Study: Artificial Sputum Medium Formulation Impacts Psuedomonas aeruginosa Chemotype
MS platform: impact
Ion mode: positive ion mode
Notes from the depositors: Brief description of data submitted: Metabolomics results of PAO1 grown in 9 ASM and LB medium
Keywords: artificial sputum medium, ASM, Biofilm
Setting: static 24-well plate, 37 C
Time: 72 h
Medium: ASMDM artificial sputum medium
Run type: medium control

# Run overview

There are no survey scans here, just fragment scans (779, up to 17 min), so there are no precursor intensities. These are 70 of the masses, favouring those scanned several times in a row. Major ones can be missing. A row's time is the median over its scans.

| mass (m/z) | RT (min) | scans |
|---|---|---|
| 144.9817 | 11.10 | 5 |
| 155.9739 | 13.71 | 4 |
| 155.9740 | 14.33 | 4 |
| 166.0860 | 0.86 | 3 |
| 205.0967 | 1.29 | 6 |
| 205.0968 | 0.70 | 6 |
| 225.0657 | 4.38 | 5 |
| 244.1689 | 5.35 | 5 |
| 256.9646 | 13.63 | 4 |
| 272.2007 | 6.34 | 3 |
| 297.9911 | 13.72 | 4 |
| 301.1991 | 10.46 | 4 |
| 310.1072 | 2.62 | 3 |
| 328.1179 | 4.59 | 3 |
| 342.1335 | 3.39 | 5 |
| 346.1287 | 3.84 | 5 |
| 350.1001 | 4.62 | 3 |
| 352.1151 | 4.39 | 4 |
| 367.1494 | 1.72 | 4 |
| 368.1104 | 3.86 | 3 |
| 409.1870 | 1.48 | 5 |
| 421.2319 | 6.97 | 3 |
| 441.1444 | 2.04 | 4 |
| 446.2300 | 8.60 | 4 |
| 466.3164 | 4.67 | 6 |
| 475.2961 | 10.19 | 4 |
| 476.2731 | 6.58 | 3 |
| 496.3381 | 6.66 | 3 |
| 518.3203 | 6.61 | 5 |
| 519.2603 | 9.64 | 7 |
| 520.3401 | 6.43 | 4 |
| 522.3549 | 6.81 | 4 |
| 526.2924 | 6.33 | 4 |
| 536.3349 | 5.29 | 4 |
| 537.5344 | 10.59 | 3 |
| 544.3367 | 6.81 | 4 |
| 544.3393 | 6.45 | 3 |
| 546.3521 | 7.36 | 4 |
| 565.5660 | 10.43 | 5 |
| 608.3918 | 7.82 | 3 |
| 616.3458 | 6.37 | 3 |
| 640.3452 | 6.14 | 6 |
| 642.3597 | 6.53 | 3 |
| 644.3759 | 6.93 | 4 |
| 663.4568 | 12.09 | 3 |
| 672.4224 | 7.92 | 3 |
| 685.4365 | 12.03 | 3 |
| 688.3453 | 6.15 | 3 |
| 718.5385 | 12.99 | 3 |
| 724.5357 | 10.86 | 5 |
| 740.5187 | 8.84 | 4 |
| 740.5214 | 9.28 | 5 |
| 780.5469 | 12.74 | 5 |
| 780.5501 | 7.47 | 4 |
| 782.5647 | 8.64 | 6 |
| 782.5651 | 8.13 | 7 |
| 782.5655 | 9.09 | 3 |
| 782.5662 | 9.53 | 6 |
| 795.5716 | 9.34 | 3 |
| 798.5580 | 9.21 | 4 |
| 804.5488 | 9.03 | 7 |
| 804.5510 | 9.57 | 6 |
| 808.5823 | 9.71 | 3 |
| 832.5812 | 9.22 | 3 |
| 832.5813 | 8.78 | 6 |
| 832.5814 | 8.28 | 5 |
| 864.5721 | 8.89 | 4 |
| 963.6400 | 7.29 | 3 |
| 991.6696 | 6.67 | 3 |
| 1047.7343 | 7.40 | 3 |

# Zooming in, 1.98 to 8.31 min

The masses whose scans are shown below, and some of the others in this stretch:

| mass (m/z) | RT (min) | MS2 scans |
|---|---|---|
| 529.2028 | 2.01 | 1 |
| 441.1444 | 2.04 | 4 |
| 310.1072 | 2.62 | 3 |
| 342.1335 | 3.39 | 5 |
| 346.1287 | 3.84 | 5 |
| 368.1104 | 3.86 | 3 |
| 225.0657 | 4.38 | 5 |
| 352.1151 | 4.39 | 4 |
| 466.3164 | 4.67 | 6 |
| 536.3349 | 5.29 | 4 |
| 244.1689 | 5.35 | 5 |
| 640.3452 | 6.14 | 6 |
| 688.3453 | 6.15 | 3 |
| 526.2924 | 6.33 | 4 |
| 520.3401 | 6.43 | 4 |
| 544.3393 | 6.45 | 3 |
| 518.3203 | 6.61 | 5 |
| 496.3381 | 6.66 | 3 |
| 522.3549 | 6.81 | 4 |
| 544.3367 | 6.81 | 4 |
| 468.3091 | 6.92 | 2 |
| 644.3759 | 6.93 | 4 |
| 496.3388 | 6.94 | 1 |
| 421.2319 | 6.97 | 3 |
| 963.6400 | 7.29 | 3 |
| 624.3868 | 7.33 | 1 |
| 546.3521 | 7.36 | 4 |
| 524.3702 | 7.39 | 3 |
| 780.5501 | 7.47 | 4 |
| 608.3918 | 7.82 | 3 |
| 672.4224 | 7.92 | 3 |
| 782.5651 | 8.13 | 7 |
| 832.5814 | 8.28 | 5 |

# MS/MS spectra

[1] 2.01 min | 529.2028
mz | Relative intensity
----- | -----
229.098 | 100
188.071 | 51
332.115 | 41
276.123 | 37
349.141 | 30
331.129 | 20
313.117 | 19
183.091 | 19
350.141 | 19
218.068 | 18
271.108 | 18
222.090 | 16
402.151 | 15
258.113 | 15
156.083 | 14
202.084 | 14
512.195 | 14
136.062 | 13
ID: C23H33N2O12+; most likely C23H32N2O12 as [M+H]+. No structure assigned. (p = 0.92).
Peak assignments:
402.151 = C18H26O10+•
349.141 = C22H21O4+
332.115 = C20H16N2O3+•
331.129 = C17H19N2O5+
276.123 = C15H18NO4+
271.108 = C15H15N2O3+
258.113 = C15H16NO3+
229.098 = C13H13N2O2+
222.090 = C15H12NO+
218.068 = C11H10N2O3+•
188.071 = C11H10NO2+
183.091 = C12H11N2+

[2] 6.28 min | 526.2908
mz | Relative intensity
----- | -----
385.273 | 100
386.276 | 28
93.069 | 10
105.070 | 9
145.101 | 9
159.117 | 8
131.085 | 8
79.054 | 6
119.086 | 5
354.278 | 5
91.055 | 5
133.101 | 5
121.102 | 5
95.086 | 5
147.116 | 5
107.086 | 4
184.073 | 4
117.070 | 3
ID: Lipid: LPE 22:6 (C27H44NO7P, [M+H]+). Double-bond position and branching are not determined.
Peak assignments:
385.273 = C25H37O3+
354.278 = C24H36NO+
159.117 = C12H15+
147.116 = C11H15+
145.101 = C11H13+
133.101 = C10H13+
131.085 = C10H11+
107.086 = C8H11+
105.070 = C8H9+
95.086 = C7H11+
93.069 = C7H9+
91.055 = C7H7+
79.054 = C6H7+

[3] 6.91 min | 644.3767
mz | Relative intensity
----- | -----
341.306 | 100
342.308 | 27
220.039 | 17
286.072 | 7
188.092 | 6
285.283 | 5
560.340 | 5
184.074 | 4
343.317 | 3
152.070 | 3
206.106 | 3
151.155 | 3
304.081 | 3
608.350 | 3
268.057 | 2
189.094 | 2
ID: C29H59NO12P+; most likely C29H58NO12P as [M+H]+. No structure assigned. (p = 0.96). Likely class: Glycerophospholipids.
Candidates for C29H58NO12P [M+H]+, with the chance of each:
CCCCCCCCCCCCCCCCCC(=O)OCC(O)COP(=O)(O)OCCNCC1(O)OCC(O)C(O)C1O 11%
CCCCCCCCCCCCCCCCCC(=O)OC(CO)COP(=O)(O)OCCNCC1(O)OCC(O)C(O)C1O 4%
not listed 85%
Peak assignments:
341.306 = C21H41O3+
286.072 = C15H12NO5+

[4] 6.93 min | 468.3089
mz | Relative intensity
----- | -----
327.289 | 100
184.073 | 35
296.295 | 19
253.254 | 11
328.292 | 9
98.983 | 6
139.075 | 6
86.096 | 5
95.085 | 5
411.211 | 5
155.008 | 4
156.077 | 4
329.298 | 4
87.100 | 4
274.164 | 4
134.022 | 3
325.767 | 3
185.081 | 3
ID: The ion is C22H47NO7P+. (p = 0.94). Likely class: Glycerophospholipids.
Peak assignments:
327.289 = C20H39O3+
296.295 = C19H38NO+
184.073 = C5H15NO4P+
139.075 = C8H11O2+
95.085 = C7H11+
86.096 = C5H12N+

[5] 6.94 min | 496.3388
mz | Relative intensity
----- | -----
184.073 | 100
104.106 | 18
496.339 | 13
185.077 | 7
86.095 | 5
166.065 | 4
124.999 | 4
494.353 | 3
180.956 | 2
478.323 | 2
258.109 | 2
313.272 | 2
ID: [M+H]+ of LPC 16:0, C24H50NO7P (rule-based lipid annotation). Branching and the place of the chain on the backbone are not determined.
Peak assignments:
496.339 = C24H51NO7P+ precursor
184.073 = C5H15NO4P+
166.065 = C12H8N+
104.106 = C5H14NO+

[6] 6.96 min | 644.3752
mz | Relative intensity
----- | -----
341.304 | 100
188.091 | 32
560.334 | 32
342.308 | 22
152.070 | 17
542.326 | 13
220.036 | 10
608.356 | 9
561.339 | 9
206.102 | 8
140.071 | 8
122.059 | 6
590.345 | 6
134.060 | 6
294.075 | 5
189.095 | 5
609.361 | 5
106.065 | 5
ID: C29H59NO12P+; most likely C29H58NO12P as [M+H]+. No structure assigned. (p = 0.95). Likely class: Glycerophospholipids.
Candidates for C29H58NO12P [M+H]+, with the chance of each:
CCCCCCCCCCCCCCCCCC(=O)OCC(O)COP(=O)(O)OCCNCC1(O)OCC(O)C(O)C1O 32%
CCCCCCCCCCCCCCCCCC(=O)OC(CO)COP(=O)(O)OCCNCC1(O)OCC(O)C(O)C1O 17%
not listed 51%
Peak assignments:
608.356 = C29H55NO10P+ (2 H2O lost)
590.345 = C29H53NO9P+ (3 H2O lost)
560.334 = C28H51NO8P+
341.304 = C21H41O3+
220.036 = C7H11NO5P+
206.102 = C8H16NO5+
188.091 = C8H14NO4+
152.070 = C8H10NO2+
140.071 = C7H10NO2+
134.060 = C8H8NO+
122.059 = C7H8NO+
106.065 = C7H8N+

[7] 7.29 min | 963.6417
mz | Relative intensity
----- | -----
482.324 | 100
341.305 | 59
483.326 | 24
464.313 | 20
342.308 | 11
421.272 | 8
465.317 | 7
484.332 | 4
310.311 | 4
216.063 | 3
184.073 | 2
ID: The ion is C46H97N2O14P2+. (p = 0.95). Likely class: Glycerophospholipids.
Peak assignments:
341.305 = C21H41O3+

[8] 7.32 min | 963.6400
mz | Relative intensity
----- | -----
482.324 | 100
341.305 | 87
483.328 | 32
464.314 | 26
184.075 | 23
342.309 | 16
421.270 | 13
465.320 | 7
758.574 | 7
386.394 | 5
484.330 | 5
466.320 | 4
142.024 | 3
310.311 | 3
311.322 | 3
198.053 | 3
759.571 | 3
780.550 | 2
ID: The ion is C46H97N2O14P2+. (p = 0.95). Likely class: Glycerophospholipids.
Peak assignments:
758.574 = C42H80NO10+
341.305 = C21H41O3+
184.075 = C12H10NO+

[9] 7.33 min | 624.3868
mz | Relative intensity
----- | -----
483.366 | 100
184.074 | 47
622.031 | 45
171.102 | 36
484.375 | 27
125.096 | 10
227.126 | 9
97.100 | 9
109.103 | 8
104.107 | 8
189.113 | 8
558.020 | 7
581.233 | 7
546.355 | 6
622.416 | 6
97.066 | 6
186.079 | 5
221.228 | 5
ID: The ion is C30H59NO10P+. (p = 0.96). Likely class: Glycerophospholipids.
Peak assignments:
546.355 = C28H53NO7P+ (C2H6O3 lost)
484.375 = C24H55NO6P+
483.366 = C28H51O6+
227.126 = C12H19O4+
184.074 = C5H15NO4P+
125.096 = C8H13O+
104.107 = C5H14NO+
97.100 = C7H13+

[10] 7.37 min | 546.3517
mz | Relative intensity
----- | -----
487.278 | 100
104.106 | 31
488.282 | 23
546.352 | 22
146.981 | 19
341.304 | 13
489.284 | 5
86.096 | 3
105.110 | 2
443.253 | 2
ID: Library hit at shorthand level: LPC 18:0 | C26H54NO7P | [M+Na]+. (lysophosphatidylcholine).
Peak assignments:
546.352 = C26H54NNaO7P+ precursor
487.278 = C23H45NaO7P+ (C3H9N lost)
341.304 = C21H41O3+
146.981 = C2H5NaO4P+
104.106 = C5H14NO+
86.096 = C5H12N+

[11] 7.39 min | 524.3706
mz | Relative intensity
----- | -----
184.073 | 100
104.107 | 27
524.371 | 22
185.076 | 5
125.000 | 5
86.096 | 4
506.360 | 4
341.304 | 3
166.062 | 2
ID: Elutes with scan 10, and together they fit one molecule, C26H54NO7P, as [M+Na]+ there and [M+H]+ here. LPC 18:0, C26H54NO7P, [M+H]+; lysophosphatidylcholine by its class-specific fragments. The spectrum gives chain length, not branching or attachment site.
Peak assignments:
524.371 = C26H55NO7P+ precursor
184.073 = C5H15NO4P+
125.000 = C2H6O4P+
104.107 = C5H14NO+
86.096 = C5H12N+

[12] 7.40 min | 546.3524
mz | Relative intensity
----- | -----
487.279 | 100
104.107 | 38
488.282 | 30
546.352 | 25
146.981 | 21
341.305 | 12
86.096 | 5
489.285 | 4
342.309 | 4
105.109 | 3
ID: LPC 18:0, C26H54NO7P, [M+Na]+ (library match). The spectrum gives chain length, not branching or attachment site. Compound class: lysophosphatidylcholine.
Peak assignments:
546.352 = C26H54NNaO7P+ precursor
487.279 = C23H45NaO7P+ (C3H9N lost)
341.305 = C21H41O3+
146.981 = C2H5NaO4P+
104.107 = C5H14NO+
86.096 = C5H12N+

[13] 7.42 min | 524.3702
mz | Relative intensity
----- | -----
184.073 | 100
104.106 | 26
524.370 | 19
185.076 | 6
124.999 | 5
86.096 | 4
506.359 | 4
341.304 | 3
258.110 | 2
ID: Comes out with scan 10, and together they fit one molecule, C26H54NO7P, as [M+Na]+ there and [M+H]+ here. Lipid: LPC 18:0 (C26H54NO7P, [M+H]+). Branching and the place of the chain on the backbone are not determined.
Peak assignments:
524.370 = C26H55NO7P+ precursor
184.073 = C5H15NO4P+
124.999 = C2H6O4P+
104.106 = C5H14NO+
86.096 = C5H12N+

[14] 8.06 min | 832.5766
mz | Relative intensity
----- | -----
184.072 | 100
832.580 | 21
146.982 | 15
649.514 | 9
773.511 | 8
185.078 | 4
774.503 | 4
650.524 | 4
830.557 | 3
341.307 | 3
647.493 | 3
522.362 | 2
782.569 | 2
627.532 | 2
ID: C48H83NO8P+; most likely C48H82NO8P as [M+H]+. No structure assigned. (p = 0.94). Likely class: Glycerophospholipids.
Peak assignments:
832.580 = C48H83NO8P+ precursor
774.503 = C44H73NO8P+ (C4H10 lost)
773.511 = C45H74O8P+ (C3H9N lost)
184.072 = C5H15NO4P+

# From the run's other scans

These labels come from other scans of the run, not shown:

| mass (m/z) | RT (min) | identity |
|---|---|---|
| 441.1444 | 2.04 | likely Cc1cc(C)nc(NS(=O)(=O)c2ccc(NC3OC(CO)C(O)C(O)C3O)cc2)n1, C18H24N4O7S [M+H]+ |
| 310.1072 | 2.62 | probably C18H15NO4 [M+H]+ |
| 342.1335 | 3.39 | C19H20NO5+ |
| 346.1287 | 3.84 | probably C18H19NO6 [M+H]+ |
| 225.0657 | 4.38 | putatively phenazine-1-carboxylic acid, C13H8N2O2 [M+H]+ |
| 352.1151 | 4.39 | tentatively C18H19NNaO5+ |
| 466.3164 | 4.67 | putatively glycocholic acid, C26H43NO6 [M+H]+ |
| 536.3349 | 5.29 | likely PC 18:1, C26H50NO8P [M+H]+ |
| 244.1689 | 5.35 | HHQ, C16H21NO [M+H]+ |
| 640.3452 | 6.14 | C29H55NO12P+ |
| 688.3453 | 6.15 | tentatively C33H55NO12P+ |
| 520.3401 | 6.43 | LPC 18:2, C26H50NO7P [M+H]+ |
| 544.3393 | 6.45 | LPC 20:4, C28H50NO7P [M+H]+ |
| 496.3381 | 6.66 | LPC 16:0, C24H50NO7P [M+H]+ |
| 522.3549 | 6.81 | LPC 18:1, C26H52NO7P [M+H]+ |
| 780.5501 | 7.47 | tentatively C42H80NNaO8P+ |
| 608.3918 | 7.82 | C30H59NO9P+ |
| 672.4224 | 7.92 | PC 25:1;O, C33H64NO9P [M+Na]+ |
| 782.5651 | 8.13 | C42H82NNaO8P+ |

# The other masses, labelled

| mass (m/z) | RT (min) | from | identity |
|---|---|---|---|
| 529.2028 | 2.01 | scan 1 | probably C23H32N2O12 [M+H]+ |
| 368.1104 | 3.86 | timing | probably [M+Na]+ of the molecule that gives 346.1287 (C18H19NO6) |
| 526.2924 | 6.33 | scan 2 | LPE 22:6, C27H44NO7P [M+H]+ |
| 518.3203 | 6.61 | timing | probably [M+Na]+ of the molecule that gives 496.3381 (LPC 16:0) |
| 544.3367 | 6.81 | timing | probably [M+Na]+ of the molecule that gives 522.3549 (LPC 18:1) |
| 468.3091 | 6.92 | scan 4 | C22H47NO7P+ |
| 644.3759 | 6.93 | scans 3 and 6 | probably C29H58NO12P [M+H]+ |
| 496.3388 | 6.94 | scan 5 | LPC 16:0, C24H50NO7P [M+H]+ |
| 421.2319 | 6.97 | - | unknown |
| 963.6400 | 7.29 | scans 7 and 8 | C46H97N2O14P2+ |
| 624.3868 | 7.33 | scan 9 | C30H59NO10P+ |
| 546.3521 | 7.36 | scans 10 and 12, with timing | probably [M+Na]+ of the molecule that gives 524.3702 (LPC 18:0) |
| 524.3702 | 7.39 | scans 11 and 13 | LPC 18:0, C26H54NO7P [M+H]+ |
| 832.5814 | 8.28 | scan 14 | probably C48H82NO8P [M+H]+ |

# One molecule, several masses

- At 3.84 min, 2 masses probably come from one molecule, C18H19NO6: 346.1287 [M+H]+ and 368.1104 [M+Na]+.
- At 6.66 min, 2 masses probably come from one molecule, LPC 16:0 (C24H50NO7P): 496.3381 [M+H]+ and 518.3203 [M+Na]+.
- At 6.81 min, 2 masses probably come from one molecule, LPC 18:1 (C26H52NO7P): 522.3549 [M+H]+ and 544.3367 [M+Na]+.
- At 7.39 min, 2 masses probably come from one molecule, LPC 18:0 (C26H54NO7P): 524.3702 [M+H]+ and 546.3521 [M+Na]+.